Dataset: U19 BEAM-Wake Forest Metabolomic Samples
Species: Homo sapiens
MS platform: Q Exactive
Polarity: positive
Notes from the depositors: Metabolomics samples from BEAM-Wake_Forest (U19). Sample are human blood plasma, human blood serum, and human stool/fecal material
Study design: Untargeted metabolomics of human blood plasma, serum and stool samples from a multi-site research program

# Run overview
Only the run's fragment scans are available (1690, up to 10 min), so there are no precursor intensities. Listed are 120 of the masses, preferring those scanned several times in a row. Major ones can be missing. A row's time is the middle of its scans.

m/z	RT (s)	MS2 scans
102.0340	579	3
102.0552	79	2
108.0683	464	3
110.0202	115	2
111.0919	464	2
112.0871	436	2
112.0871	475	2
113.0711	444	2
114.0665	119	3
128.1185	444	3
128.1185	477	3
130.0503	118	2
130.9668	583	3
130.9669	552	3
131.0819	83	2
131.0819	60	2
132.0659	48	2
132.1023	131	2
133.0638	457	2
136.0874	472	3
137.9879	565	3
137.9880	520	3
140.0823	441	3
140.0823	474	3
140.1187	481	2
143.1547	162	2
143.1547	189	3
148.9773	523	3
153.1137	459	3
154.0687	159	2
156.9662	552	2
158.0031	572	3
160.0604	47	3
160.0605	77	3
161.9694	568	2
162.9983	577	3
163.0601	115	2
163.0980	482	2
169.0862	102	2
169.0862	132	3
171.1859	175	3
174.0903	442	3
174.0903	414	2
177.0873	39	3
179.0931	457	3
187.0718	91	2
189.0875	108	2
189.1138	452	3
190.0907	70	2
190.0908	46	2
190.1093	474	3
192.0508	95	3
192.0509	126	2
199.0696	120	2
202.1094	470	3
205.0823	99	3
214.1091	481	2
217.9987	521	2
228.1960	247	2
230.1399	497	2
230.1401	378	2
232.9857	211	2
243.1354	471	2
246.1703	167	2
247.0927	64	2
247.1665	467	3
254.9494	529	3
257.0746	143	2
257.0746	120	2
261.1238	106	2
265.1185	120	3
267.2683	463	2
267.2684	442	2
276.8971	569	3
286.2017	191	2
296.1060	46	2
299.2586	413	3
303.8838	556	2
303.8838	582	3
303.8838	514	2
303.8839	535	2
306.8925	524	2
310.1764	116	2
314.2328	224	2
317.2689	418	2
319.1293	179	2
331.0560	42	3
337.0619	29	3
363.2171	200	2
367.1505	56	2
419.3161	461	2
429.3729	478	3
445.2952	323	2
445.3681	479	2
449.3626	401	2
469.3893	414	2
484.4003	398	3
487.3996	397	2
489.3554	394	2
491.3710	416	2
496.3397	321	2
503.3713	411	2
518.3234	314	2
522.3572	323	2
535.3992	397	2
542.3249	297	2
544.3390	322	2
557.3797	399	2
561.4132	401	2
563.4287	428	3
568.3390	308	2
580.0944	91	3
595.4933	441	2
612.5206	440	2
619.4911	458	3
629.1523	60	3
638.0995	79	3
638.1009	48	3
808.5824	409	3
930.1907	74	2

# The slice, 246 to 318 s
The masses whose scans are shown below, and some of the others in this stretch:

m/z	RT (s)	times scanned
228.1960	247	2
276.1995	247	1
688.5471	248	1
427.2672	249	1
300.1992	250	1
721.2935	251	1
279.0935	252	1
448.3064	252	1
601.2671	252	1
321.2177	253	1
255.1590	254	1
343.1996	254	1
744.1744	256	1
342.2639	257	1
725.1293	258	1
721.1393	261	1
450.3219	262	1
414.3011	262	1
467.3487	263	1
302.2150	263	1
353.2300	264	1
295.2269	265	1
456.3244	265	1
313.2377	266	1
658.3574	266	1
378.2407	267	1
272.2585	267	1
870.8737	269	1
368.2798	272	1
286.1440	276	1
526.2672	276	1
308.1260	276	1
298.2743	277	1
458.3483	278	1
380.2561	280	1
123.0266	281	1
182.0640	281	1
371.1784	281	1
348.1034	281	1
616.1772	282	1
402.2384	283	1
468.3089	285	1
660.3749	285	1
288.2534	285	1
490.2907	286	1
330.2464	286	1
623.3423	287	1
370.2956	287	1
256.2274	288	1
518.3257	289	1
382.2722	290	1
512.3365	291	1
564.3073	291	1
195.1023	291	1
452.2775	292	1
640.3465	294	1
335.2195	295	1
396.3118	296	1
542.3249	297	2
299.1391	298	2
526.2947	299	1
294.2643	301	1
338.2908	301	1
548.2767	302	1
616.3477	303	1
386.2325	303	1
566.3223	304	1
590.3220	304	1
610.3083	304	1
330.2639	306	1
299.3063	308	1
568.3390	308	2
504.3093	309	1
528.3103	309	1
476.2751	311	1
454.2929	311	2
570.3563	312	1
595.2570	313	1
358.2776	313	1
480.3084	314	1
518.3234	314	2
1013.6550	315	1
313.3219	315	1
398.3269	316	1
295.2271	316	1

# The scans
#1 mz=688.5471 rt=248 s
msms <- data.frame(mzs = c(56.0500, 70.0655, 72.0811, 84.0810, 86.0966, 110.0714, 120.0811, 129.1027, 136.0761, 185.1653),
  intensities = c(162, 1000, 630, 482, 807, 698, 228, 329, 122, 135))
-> Small ions: 136.0761 C8H10NO+, 129.1027 C6H13N2O+, 120.0811 C8H10N+, 110.0714 C5H8N3+, 86.0966 C5H12N+, 84.0810 C5H10N+, 72.0811 C4H10N+, 70.0655 C4H8N+, 56.0500 C3H6N+. Formula candidates: C37H74N3O8+ 0.09. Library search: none.

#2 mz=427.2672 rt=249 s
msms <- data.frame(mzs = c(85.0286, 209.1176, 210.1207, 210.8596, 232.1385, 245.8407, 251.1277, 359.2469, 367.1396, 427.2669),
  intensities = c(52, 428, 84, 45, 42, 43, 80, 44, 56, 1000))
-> Likely formula C21H40O7 ([M+Na]+, ion C21H40NaO7+). Class: Fatty Acyls. Another ion of the same compound would help confirm this.
Peak assignments:
  85.0286: C4H5O2+
  209.1176: C12H17O3+
  427.2669: C21H40NaO7+ precursor

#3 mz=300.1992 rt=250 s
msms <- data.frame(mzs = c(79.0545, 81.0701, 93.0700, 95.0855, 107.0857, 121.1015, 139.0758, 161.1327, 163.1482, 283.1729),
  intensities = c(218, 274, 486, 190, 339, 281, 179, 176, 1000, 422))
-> Composition C16H30NO2S+; not identified further.
Peak assignments:
  79.0545: C6H7+
  81.0701: C6H9+
  93.0700: C7H9+
  95.0855: C7H11+
  107.0857: C8H11+
  121.1015: C9H13+
  139.0758: C8H11O2+
  161.1327: C12H17+
  163.1482: C12H19+
  283.1729: C16H27O2S+ (NH3 lost)

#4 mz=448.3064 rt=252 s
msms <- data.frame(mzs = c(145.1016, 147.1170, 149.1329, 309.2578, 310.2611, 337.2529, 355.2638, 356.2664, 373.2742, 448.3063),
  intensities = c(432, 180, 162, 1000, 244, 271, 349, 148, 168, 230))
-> Composition C26H42NO5+; not identified further. Class: Steroids and steroid derivatives.
Peak assignments:
  145.1016: C11H13+
  147.1170: C11H15+
  149.1329: C11H17+
  309.2578: C23H33+
  337.2529: C24H33O+
  355.2638: C24H35O2+ (C2H7NO3 lost)
  373.2742: C24H37O3+ (C2H5NO2 lost)
  448.3063: C26H42NO5+ precursor

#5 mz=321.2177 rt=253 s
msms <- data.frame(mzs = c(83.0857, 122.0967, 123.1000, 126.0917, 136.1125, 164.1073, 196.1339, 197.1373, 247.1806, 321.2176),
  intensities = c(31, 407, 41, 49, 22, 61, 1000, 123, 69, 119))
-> Likely formula C18H28N2O3 ([M+H]+, ion C18H29N2O3+).
Peak assignments:
  122.0967: C8H12N+
  126.0917: C7H12NO+
  164.1073: C10H14NO+
  196.1339: C11H18NO2+
  247.1806: C15H23N2O+ (C3H6O2 lost)
  321.2176: C18H29N2O3+ precursor

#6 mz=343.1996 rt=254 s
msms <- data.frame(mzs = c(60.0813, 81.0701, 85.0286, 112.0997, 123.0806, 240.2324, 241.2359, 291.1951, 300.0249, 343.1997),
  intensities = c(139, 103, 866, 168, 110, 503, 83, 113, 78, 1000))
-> Appears at about the same time as scan 5, and the two masses fit one molecule, C18H28N2O3, as [M+H]+ there and [M+Na]+ here. So this ion is probably C18H28N2NaO3+.
Peak assignments:
  60.0813: C3H10N+
  81.0701: C6H9+
  85.0286: C4H5O2+
  123.0806: C8H11O+
  291.1951: C18H27O3+ (HN2Na lost)
  343.1997: C18H28N2NaO3+ precursor

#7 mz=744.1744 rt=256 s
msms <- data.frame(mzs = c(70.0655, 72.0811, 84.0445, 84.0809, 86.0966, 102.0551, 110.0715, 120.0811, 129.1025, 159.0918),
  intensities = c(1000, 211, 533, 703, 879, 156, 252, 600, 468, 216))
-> Small ions: 159.0918 C10H11N2+, 129.1025 C6H13N2O+, 120.0811 C8H10N+, 110.0715 C5H8N3+, 102.0551 C4H8NO2+, 86.0966 C5H12N+, 84.0809 C5H10N+, 84.0445 C4H6NO+, 72.0811 C4H10N+, 70.0655 C4H8N+. No formula scored well. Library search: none.

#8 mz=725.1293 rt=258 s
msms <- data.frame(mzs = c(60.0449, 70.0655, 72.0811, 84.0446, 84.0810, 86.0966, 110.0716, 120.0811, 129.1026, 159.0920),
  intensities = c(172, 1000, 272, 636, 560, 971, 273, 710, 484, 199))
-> Small ions: 159.0920 C10H11N2+, 129.1026 C6H13N2O+, 120.0811 C8H10N+, 110.0716 C5H8N3+, 86.0966 C5H12N+, 84.0810 C5H10N+, 84.0446 C4H6NO+, 72.0811 C4H10N+, 70.0655 C4H8N+, 60.0449 C2H6NO+. No formula scored well. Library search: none.

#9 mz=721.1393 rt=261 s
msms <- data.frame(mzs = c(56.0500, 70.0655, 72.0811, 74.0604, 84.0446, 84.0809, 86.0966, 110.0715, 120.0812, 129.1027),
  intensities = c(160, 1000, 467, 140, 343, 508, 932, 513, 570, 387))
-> Small ions: 129.1027 C6H13N2O+, 120.0812 C8H10N+, 110.0715 C5H8N3+, 86.0966 C5H12N+, 84.0809 C5H10N+, 84.0446 C4H6NO+, 74.0604 C3H8NO+, 72.0811 C4H10N+, 70.0655 C4H8N+, 56.0500 C3H6N+. No formula scored well. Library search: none.

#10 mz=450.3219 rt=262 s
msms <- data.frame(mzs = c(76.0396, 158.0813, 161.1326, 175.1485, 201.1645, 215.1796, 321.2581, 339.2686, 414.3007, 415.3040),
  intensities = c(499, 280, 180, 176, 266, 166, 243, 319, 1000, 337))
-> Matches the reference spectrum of Glycoursodeoxycholic acid. Formula C26H43NO5, ion [M+H]+, structure CC(CCC(=O)NCC(=O)O)C1CCC2C3C(O)CC4CC(O)CCC4(C)C3CCC12C. Belongs to Lipids and lipid-like molecules / Steroids and steroid derivatives.
Peak assignments:
  76.0396: C2H6NO2+
  158.0813: C7H12NO3+ (piece *C(C)CCC(=O)NCC(=O)O)
  161.1326: C12H17+
  175.1485: C13H19+
  201.1645: C15H21+
  215.1796: C16H23+
  321.2581: C24H33+
  339.2686: C24H35O+
  414.3007: C26H40NO3+ (2 H2O lost)

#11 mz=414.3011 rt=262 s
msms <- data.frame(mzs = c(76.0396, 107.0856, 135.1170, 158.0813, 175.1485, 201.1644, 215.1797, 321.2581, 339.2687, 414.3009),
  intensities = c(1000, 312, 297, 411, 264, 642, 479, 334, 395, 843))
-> Elutes with scan 10, and together they fit one molecule, C26H43NO5, as [M+H]+ there and [M+H-2H2O]+ here. That would make the ion C26H40NO3+.
Peak assignments:
  76.0396: C2H6NO2+
  107.0856: C8H11+
  135.1170: C10H15+
  158.0813: C7H12NO3+
  175.1485: C13H19+
  201.1644: C15H21+
  215.1797: C16H23+
  321.2581: C24H33+ (C2H7NO3 lost)
  339.2687: C24H35O+ (C2H5NO2 lost)
  414.3009: C26H40NO3+ precursor

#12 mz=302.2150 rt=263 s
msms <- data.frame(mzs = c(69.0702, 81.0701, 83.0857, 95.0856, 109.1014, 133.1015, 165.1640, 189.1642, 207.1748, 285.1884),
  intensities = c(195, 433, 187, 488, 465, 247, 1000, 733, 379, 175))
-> Ion formula probably C16H32NO2S+.
Peak assignments:
  69.0702: C5H9+
  81.0701: C6H9+
  83.0857: C6H11+
  95.0856: C7H11+
  109.1014: C8H13+
  133.1015: C10H13+
  165.1640: C12H21+
  189.1642: C14H21+
  207.1748: C14H23O+
  285.1884: C16H29O2S+ (NH3 lost)

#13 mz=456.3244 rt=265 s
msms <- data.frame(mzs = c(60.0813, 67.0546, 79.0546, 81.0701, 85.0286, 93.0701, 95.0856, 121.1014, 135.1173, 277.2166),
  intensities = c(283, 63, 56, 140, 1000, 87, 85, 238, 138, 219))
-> Small ions: 135.1173 C10H15+, 121.1014 C9H13+, 95.0856 C7H11+, 93.0701 C7H9+, 85.0286 C4H5O2+, 81.0701 C6H9+, 79.0546 C6H7+, 67.0546 C5H7+, 60.0813 C3H10N+. Formula candidates: C25H47NO4P+ 0.23. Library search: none.

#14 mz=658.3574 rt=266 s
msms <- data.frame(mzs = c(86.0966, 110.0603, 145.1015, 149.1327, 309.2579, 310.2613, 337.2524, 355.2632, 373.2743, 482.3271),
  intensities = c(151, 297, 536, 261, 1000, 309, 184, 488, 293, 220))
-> Likely formula C36H51NO10 ([M+H]+, ion C36H52NO10+).
Peak assignments:
  86.0966: C5H12N+
  110.0603: C6H8NO+
  145.1015: C11H13+
  149.1327: C11H17+
  309.2579: C23H33+
  337.2524: C24H33O+
  355.2632: C24H35O2+
  373.2743: C24H37O3+
  482.3271: C30H44NO4+
Ranked candidates for C36H51NO10 [M+H]+:
  0.17 CC(CCC(=O)Nc1ccc(OC2OC(C(=O)O)C(O)C(O)C2O)cc1)C1CCC2C3CCC4CC(O)CCC4(C)C3CC(=O)C12C (in silico)
  0.83 something else

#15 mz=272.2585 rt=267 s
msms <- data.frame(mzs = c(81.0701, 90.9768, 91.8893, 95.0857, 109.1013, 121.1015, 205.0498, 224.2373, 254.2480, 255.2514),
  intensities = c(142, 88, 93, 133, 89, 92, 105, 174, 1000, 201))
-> Likely formula C16H33NO2 ([M+H]+, ion C16H34NO2+).
Peak assignments:
  81.0701: C6H9+
  95.0857: C7H11+
  109.1013: C8H13+
  121.1015: C9H13+
  224.2373: C15H30N+ (CH4O2 lost)
  254.2480: C16H32NO+ (H2O lost)

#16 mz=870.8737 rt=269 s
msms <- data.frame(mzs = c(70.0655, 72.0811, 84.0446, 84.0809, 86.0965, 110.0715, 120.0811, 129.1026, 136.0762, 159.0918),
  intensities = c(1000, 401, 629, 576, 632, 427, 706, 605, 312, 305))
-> Small ions: 159.0918 C10H11N2+, 136.0762 C8H10NO+, 129.1026 C6H13N2O+, 120.0811 C8H10N+, 110.0715 C5H8N3+, 86.0965 C5H12N+, 84.0809 C5H10N+, 84.0446 C4H6NO+, 72.0811 C4H10N+, 70.0655 C4H8N+. No formula scored well. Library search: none.

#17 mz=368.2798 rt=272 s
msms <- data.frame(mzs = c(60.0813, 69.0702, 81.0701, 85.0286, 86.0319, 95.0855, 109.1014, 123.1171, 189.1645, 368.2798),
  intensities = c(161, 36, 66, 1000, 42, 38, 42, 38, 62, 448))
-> Composition C21H38NO4+; not identified further. Class: Fatty Acyls.
Peak assignments:
  60.0813: C3H10N+
  81.0701: C6H9+
  85.0286: C4H5O2+
  109.1014: C8H13+
  189.1645: C14H21+
  368.2798: C21H38NO4+ precursor

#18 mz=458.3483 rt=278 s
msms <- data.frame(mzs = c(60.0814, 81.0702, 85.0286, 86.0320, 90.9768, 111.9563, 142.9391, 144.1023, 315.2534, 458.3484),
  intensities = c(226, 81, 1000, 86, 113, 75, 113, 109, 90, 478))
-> [M+H]+ of CAR 18:1;O2, C25H47NO6 (rule-based lipid annotation).
Peak assignments:
  60.0814: C3H10N+
  81.0702: C6H9+
  85.0286: C4H5O2+
  144.1023: C7H14NO2+
  315.2534: C18H35O4+
  458.3484: C25H48NO6+ precursor

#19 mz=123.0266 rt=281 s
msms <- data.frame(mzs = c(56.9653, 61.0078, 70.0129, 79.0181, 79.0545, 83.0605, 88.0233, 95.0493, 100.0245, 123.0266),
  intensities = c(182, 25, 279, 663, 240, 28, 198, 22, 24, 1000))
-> No formula scored well. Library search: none.

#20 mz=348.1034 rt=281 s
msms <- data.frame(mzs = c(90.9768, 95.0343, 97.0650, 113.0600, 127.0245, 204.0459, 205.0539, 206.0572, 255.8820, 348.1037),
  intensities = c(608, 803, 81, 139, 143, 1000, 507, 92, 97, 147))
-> Formula candidates: C14H23NO5PS+ 0.58. The first would be C14H22NO5PS as [M+H]+. If C14H23NO5PS+: fragment formulas: 204.0459 C4H15NO4PS+, 113.0600 C6H9O2+, 97.0650 C6H9O+. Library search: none.

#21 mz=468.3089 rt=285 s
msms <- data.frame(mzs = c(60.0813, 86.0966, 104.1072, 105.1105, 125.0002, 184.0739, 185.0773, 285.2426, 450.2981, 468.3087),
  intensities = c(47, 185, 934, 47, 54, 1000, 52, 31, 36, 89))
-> Level 3: LPC 14:0 | C22H46NO7P | [M+H]+.
Peak assignments:
  60.0813: C3H10N+
  86.0966: C5H12N+
  104.1072: C5H14NO+
  125.0002: C2H6O4P+
  184.0739: C5H15NO4P+
  468.3087: C22H47NO7P+ precursor

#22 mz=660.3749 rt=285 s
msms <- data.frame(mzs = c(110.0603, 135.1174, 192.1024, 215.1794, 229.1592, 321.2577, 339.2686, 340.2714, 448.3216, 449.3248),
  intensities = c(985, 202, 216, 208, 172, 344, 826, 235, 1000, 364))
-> Ion formula probably C36H54NO10+. Class: Steroids and steroid derivatives.
Peak assignments:
  110.0603: C6H8NO+
  135.1174: C10H15+
  192.1024: C11H14NO2+
  215.1794: C16H23+
  229.1592: C16H21O+
  321.2577: C24H33+
  339.2686: C24H35O+
  448.3216: C30H42NO2+

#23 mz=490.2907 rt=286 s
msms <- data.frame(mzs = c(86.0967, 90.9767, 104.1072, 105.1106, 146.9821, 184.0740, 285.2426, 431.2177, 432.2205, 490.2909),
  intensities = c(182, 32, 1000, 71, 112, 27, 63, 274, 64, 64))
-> Elutes with scan 21, and the two masses fit one molecule, C22H46NO7P, as [M+H]+ there and [M+Na]+ here. C22H46NO7P, seen as [M+Na]+: LPC 14:0. (lysophosphatidylcholine).
Peak assignments:
  86.0967: C5H12N+
  104.1072: C5H14NO+
  146.9821: C2H5NaO4P+
  285.2426: C17H33O3+
  431.2177: C19H37NaO7P+ (C3H9N lost)
  490.2909: C22H46NNaO7P+ precursor

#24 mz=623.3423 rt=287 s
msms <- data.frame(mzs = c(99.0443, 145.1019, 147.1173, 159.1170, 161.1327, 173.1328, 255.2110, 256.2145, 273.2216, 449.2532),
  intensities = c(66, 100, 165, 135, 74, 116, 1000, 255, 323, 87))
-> Likely formula C33H50O11 ([M+H]+, ion C33H51O11+). Class: Steroids and steroid derivatives.
Peak assignments:
  99.0443: C5H7O2+
  145.1019: C11H13+
  147.1173: C11H15+
  159.1170: C12H15+
  161.1327: C12H17+
  173.1328: C13H17+
  255.2110: C19H27+
  273.2216: C19H29O+
  449.2532: C25H37O7+
Ranked candidates for C33H50O11 [M+H]+:
  0.14 CC1C2C(CC3C4CCC5CC(OC6OC(C(=O)O)C(O)C(O)C6O)CCC5(C)C4CCC32C)OC12CCC(C(=O)O)CO2 (in silico)
  0.86 something else

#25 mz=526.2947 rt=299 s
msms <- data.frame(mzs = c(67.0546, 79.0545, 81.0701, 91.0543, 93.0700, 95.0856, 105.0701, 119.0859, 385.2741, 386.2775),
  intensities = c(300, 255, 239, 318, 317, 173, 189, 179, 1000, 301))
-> Fragments are those of a lysophosphatidylethanolamine. Mass fits LPE 22:6, C27H44NO7P, as [M+H]+.
Peak assignments:
  67.0546: C5H7+
  79.0545: C6H7+
  81.0701: C6H9+
  91.0543: C7H7+
  93.0700: C7H9+
  95.0856: C7H11+
  105.0701: C8H9+
  119.0859: C9H11+
  385.2741: C25H37O3+

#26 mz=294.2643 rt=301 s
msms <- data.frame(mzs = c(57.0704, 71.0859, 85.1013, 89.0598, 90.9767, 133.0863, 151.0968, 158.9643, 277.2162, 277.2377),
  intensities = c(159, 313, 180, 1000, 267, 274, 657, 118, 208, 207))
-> Likely formula C15H32O4 ([M+NH4]+, ion C15H36NO4+). Class: Organooxygen compounds.
Peak assignments:
  57.0704: C4H9+
  71.0859: C5H11+
  85.1013: C6H13+
  151.0968: C6H15O4+
  277.2377: C15H33O4+ (NH3 lost)
Ranked candidates for C15H32O4 [M+NH4]+:
  0.49 2-[2-(2-nonoxyethoxy)ethoxy]ethanol, CCCCCCCCCOCCOCCOCCO
  0.04 2-[2-[2-(7-methyloctoxy)ethoxy]ethoxy]ethanol, CC(C)CCCCCCOCCOCCOCCO
  0.04 2-[2-[2-(6-methyloctoxy)ethoxy]ethoxy]ethanol, CCC(C)CCCCCOCCOCCOCCO
  0.43 something else

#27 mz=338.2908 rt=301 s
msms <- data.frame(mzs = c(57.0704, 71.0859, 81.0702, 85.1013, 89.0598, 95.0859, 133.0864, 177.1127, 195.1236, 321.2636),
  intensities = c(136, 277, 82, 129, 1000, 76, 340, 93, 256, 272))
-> Likely formula C17H36O5 ([M+NH4]+, ion C17H40NO5+). Class: Organooxygen compounds.
Peak assignments:
  57.0704: C4H9+
  71.0859: C5H11+
  81.0702: C6H9+
  85.1013: C6H13+
  95.0859: C7H11+
  195.1236: C8H19O5+
  321.2636: C17H37O5+ (NH3 lost)
Ranked candidates for C17H36O5 [M+NH4]+:
  0.29 2-[2-[2-(2-nonoxyethoxy)ethoxy]ethoxy]ethanol, CCCCCCCCCOCCOCCOCCOCCO
  0.18 2-[2-[2-[2-(7-methyloctoxy)ethoxy]ethoxy]ethoxy]ethanol, CC(C)CCCCCCOCCOCCOCCOCCO
  0.09 2-[2-[2-[2-(6-methyloctoxy)ethoxy]ethoxy]ethoxy]ethanol, CCC(C)CCCCCOCCOCCOCCOCCO
  0.44 something else

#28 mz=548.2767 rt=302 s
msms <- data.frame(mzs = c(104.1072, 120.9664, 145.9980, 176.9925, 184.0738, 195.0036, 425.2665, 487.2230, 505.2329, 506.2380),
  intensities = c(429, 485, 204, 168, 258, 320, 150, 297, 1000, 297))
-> Elutes with scan 25, and together they fit one molecule, C27H44NO7P, as [M+H]+ there and [M+Na]+ here. That would make the ion C27H44NNaO7P+.
Peak assignments:
  104.1072: C5H14NO+
  145.9980: C2H6NNaO3P+
  176.9925: C3H7NaO5P+
  195.0036: C3H9NaO6P+
  487.2230: C25H37NaO6P+ (C2H7NO lost)
  505.2329: C25H39NaO7P+ (C2H5N lost)

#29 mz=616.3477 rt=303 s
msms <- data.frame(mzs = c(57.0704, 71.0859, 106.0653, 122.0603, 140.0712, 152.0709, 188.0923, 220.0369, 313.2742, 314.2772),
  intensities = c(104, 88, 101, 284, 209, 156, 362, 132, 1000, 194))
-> Likely formula C27H54NO12P ([M+H]+, ion C27H55NO12P+). Class: Glycerophospholipids.
Peak assignments:
  57.0704: C4H9+
  71.0859: C5H11+
  106.0653: C7H8N+
  122.0603: C7H8NO+
  140.0712: C7H10NO2+
  152.0709: C8H10NO2+
  188.0923: C8H14NO4+
  220.0369: C7H11NO5P+
  313.2742: C19H37O3+
Ranked candidates for C27H54NO12P [M+H]+:
  0.24 CCCCCCCCCCCCCCCC(=O)OCC(O)COP(=O)(O)OCCNCC1(O)OCC(O)C(O)C1O
  0.09 CCCCCCCCCCCCCCCC(=O)OC(CO)COP(=O)(O)OCCNCC1(O)OCC(O)C(O)C1O
  0.67 something else

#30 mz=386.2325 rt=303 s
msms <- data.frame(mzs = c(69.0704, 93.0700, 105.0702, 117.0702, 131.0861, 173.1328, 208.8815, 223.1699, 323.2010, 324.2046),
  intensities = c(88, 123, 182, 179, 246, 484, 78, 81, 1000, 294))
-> Tentatively CC(C(=O)O)c1ccc(CCCCCc2ccc(C(C)C(=O)O)cc2)cc1 (C23H28O4, [M+NH4]+).
Peak assignments:
  69.0704: C5H9+
  93.0700: C7H9+
  105.0702: C8H9+
  117.0702: C9H9+
  131.0861: C10H11+
  173.1328: C13H17+
  223.1699: C14H23O2+
  323.2010: C22H27O2+ (CH5NO2 lost)
Ranked candidates for C23H28O4 [M+NH4]+:
  0.51 CC(C(=O)O)c1ccc(CCCCCc2ccc(C(C)C(=O)O)cc2)cc1
  0.09 2-[4-[7-[4-(carboxymethyl)phenyl]heptyl]phenyl]acetic acid, O=C(O)Cc1ccc(CCCCCCCc2ccc(CC(=O)O)cc2)cc1
  0.05 CC(C(=O)O)c1ccc(CC(C)(C)Cc2ccc(C(C)C(=O)O)cc2)cc1
  0.35 something else

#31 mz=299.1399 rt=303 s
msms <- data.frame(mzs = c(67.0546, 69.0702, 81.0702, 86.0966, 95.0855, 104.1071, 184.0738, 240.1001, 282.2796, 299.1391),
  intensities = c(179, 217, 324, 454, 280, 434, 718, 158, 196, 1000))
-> Small ions: 104.1071 C5H14NO+, 95.0855 C7H11+, 86.0966 C5H12N+, 81.0702 C6H9+, 69.0702 C5H9+, 67.0546 C5H7+. No formula scored well. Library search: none.

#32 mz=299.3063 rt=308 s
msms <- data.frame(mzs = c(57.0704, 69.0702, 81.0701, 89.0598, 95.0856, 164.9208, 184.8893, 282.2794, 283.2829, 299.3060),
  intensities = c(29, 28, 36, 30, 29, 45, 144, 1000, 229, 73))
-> Tentatively N-(2-aminoethyl)hexadecanamide, CCCCCCCCCCCCCCCC(=O)NCCN or a related isomer (C18H38N2O, [M+H]+).
Peak assignments:
  282.2794: C18H36NO+ (NH3 lost)
  299.3060: C18H39N2O+ precursor

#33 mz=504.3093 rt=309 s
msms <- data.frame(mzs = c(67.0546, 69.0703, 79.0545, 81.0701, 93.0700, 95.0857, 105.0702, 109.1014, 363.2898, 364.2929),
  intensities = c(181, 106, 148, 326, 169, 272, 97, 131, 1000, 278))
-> Lipid: LPE 20:3 (C25H46NO7P, [M+H]+).
Peak assignments:
  67.0546: C5H7+
  69.0703: C5H9+
  79.0545: C6H7+
  81.0701: C6H9+
  93.0700: C7H9+
  95.0857: C7H11+
  105.0702: C8H9+
  109.1014: C8H13+
  363.2898: C23H39O3+

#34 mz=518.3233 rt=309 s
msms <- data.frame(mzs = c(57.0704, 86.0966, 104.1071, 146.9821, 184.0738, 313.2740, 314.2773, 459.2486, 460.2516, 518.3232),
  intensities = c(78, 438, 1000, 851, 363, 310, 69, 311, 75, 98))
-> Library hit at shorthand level: LPC 16:0 | C24H50NO7P | [M+Na]+. Class: lysophosphatidylcholine.
Peak assignments:
  57.0704: C4H9+
  86.0966: C5H12N+
  104.1071: C5H14NO+
  146.9821: C2H5NaO4P+
  313.2740: C19H37O3+
  459.2486: C21H41NaO7P+ (C3H9N lost)
  518.3232: C24H50NNaO7P+ precursor

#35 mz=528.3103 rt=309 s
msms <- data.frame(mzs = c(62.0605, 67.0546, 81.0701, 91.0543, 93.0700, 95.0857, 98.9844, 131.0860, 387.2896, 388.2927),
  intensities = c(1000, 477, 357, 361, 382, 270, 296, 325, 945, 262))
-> Lipid: LPE 22:5 (C27H46NO7P, [M+H]+).
Peak assignments:
  62.0605: C2H8NO+
  67.0546: C5H7+
  81.0701: C6H9+
  91.0543: C7H7+
  93.0700: C7H9+
  95.0857: C7H11+
  98.9844: H4O4P+
  131.0860: C10H11+
  387.2896: C25H39O3+

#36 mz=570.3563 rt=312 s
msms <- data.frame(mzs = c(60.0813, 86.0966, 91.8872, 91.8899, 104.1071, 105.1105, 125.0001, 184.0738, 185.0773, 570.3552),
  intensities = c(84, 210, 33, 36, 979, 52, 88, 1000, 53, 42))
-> Level 3: LPC 22:5 | C30H52NO7P | [M+H]+.
Peak assignments:
  60.0813: C3H10N+
  86.0966: C5H12N+
  104.1071: C5H14NO+
  125.0001: C2H6O4P+
  184.0738: C5H15NO4P+
  570.3552: C30H53NO7P+ precursor

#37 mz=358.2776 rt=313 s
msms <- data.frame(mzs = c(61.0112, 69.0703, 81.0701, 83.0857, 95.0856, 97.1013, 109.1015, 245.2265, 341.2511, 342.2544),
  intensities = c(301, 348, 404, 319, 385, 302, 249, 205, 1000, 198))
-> Ion formula probably C20H40NO2S+. Another ion of the same compound would help confirm this.
Peak assignments:
  61.0112: C2H5S+
  69.0703: C5H9+
  81.0701: C6H9+
  83.0857: C6H11+
  95.0856: C7H11+
  97.1013: C7H13+
  109.1015: C8H13+
  245.2265: C18H29+
  341.2511: C20H37O2S+ (NH3 lost)

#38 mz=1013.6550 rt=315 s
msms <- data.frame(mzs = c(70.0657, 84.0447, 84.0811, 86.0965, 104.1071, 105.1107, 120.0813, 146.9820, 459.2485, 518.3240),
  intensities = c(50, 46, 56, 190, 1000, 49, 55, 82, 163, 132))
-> Appears at about the same time as scan 34, and the two masses fit one molecule, C24H50NO7P, as [M+Na]+ there and [2M+Na]+ here. That would make the ion C48H100N2NaO14P2+.
Peak assignments:
  70.0657: C4H8N+
  84.0447: C4H6NO+
  84.0811: C5H10N+
  86.0965: C5H12N+
  104.1071: C5H14NO+
  120.0813: C8H10N+
  146.9820: C2H5NaO4P+

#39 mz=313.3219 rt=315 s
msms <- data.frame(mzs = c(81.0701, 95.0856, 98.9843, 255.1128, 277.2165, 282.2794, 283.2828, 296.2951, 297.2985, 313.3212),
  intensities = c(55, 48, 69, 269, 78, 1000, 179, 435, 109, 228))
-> Likely formula C19H40N2O ([M+H]+, ion C19H41N2O+).
Peak assignments:
  81.0701: C6H9+
  95.0856: C7H11+
  282.2794: C18H36NO+ (CH5N lost)
  296.2951: C19H38NO+ (NH3 lost)
  313.3212: C19H41N2O+ precursor

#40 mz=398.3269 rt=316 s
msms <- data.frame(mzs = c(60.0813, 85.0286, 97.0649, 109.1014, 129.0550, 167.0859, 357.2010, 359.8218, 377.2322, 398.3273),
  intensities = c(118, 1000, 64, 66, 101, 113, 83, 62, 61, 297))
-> Composition C23H44NO4+; not identified further. Class: Fatty Acyls.
Peak assignments:
  60.0813: C3H10N+
  85.0286: C4H5O2+
  97.0649: C6H9O+
  109.1014: C8H13+
  129.0550: C6H9O3+
  167.0859: C13H11+
  398.3273: C23H44NO4+ precursor

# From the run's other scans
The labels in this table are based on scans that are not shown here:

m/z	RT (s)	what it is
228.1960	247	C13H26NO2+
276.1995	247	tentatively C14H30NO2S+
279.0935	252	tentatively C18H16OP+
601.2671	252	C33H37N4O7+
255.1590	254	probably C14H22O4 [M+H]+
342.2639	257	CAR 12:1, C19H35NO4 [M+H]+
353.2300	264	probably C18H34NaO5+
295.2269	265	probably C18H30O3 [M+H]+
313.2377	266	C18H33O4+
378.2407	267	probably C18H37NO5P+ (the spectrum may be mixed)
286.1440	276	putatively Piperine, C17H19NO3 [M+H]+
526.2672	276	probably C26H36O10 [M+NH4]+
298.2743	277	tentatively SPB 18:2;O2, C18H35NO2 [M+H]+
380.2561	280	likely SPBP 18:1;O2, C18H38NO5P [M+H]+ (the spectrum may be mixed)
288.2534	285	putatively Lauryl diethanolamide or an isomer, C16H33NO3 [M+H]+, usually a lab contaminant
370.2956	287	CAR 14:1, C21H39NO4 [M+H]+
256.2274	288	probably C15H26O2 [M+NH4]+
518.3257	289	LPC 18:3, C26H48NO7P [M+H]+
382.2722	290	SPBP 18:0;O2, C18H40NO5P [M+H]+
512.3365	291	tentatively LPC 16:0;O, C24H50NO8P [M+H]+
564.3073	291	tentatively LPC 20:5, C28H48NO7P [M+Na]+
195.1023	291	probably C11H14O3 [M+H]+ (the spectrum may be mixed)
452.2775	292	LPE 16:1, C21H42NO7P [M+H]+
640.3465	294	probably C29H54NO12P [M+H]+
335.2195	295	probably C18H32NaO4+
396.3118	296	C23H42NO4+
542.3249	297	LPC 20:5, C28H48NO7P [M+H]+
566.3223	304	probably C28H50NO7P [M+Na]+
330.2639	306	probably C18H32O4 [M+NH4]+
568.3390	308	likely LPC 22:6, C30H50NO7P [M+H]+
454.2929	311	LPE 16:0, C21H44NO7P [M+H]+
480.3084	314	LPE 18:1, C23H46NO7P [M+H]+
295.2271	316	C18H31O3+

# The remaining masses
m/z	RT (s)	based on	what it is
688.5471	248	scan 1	unassigned
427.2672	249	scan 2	probably C21H40O7 [M+Na]+
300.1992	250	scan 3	C16H30NO2S+
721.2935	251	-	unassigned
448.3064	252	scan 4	C26H42NO5+
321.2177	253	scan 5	probably C18H28N2O3 [M+H]+
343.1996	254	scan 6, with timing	probably [M+Na]+ of the molecule that gives 321.2177 (C18H28N2O3)
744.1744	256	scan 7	unassigned
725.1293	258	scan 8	unassigned
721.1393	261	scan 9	unassigned
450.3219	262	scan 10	putatively Glycoursodeoxycholic acid, C26H43NO5 [M+H]+
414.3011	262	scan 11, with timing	probably [M+H-2H2O]+ of the molecule that gives 450.3219 (putatively Glycoursodeoxycholic acid)
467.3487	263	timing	probably [M+NH4]+ of the molecule that gives 450.3219 (putatively Glycoursodeoxycholic acid)
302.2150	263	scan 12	tentatively C16H32NO2S+
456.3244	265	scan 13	unassigned
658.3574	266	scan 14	probably C36H51NO10 [M+H]+
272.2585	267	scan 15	probably C16H33NO2 [M+H]+
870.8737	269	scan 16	unassigned
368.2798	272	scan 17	C21H38NO4+
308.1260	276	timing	probably [M+Na]+ of the molecule that gives 286.1440 (putatively Piperine)
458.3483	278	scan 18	CAR 18:1;O2, C25H47NO6 [M+H]+
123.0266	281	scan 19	unassigned
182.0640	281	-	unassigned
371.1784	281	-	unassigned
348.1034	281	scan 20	unassigned
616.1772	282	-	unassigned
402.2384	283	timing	probably [M+Na]+ of the molecule that gives 380.2561 (likely SPBP 18:1;O2)
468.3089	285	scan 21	LPC 14:0, C22H46NO7P [M+H]+
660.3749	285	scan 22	tentatively C36H54NO10+
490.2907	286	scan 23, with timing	probably [M+Na]+ of the molecule that gives 468.3089 (LPC 14:0)
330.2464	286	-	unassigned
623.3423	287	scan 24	probably C33H50O11 [M+H]+
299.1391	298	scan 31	unassigned
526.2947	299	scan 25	LPE 22:6, C27H44NO7P [M+H]+
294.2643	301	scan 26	probably C15H32O4 [M+NH4]+
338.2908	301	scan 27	probably C17H36O5 [M+NH4]+
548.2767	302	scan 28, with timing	probably [M+Na]+ of the molecule that gives 526.2947 (LPE 22:6)
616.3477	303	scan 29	probably C27H54NO12P [M+H]+
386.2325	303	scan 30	tentatively CC(C(=O)O)c1ccc(CCCCCc2ccc(C(C)C(=O)O)cc2)cc1, C23H28O4 [M+NH4]+
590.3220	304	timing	probably [M+Na]+ of the molecule that gives 568.3390 (likely LPC 22:6)
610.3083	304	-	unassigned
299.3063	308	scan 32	tentatively N-(2-aminoethyl)hexadecanamide or an isomer, C18H38N2O [M+H]+, usually a lab contaminant
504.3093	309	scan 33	LPE 20:3, C25H46NO7P [M+H]+
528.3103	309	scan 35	LPE 22:5, C27H46NO7P [M+H]+
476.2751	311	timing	probably [M+Na]+ of the molecule that gives 454.2929 (LPE 16:0)
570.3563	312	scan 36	LPC 22:5, C30H52NO7P [M+H]+
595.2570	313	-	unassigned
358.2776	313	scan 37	tentatively C20H40NO2S+
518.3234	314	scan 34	putatively LPC 16:0, C24H50NO7P [M+Na]+
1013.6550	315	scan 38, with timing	probably [2M+Na]+ of the molecule that gives 518.3234 (putatively LPC 16:0)
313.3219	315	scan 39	probably C19H40N2O [M+H]+
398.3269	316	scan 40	C23H44NO4+

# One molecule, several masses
- At 253 s, 2 masses probably come from one molecule, C18H28N2O3: 321.2177 [M+H]+ and 343.1996 [M+Na]+.
- At 262 s, 3 masses probably come from one molecule, putatively Glycoursodeoxycholic acid (C26H43NO5): 450.3219 [M+H]+, 467.3487 [M+NH4]+ and 414.3011 [M+H-2H2O]+.
- At 276 s, 2 masses probably come from one molecule, putatively Piperine (C17H19NO3): 286.1440 [M+H]+ and 308.1260 [M+Na]+.
- At 280 s, 2 masses probably come from one molecule, likely SPBP 18:1;O2 (C18H38NO5P): 380.2561 [M+H]+ and 402.2384 [M+Na]+.
- At 285 s, 2 masses probably come from one molecule, LPC 14:0 (C22H46NO7P): 468.3089 [M+H]+ and 490.2907 [M+Na]+.
- At 299 s, 2 masses probably come from one molecule, LPE 22:6 (C27H44NO7P): 526.2947 [M+H]+ and 548.2767 [M+Na]+.
- At 308 s, 2 masses probably come from one molecule, likely LPC 22:6 (C30H50NO7P): 568.3390 [M+H]+ and 590.3220 [M+Na]+.
- At 311 s, 2 masses probably come from one molecule, LPE 16:0 (C21H44NO7P): 454.2929 [M+H]+ and 476.2751 [M+Na]+.
- At 314 s, 2 masses probably come from one molecule, putatively LPC 16:0 (C24H50NO7P): 518.3234 [M+Na]+ and 1013.6550 [2M+Na]+.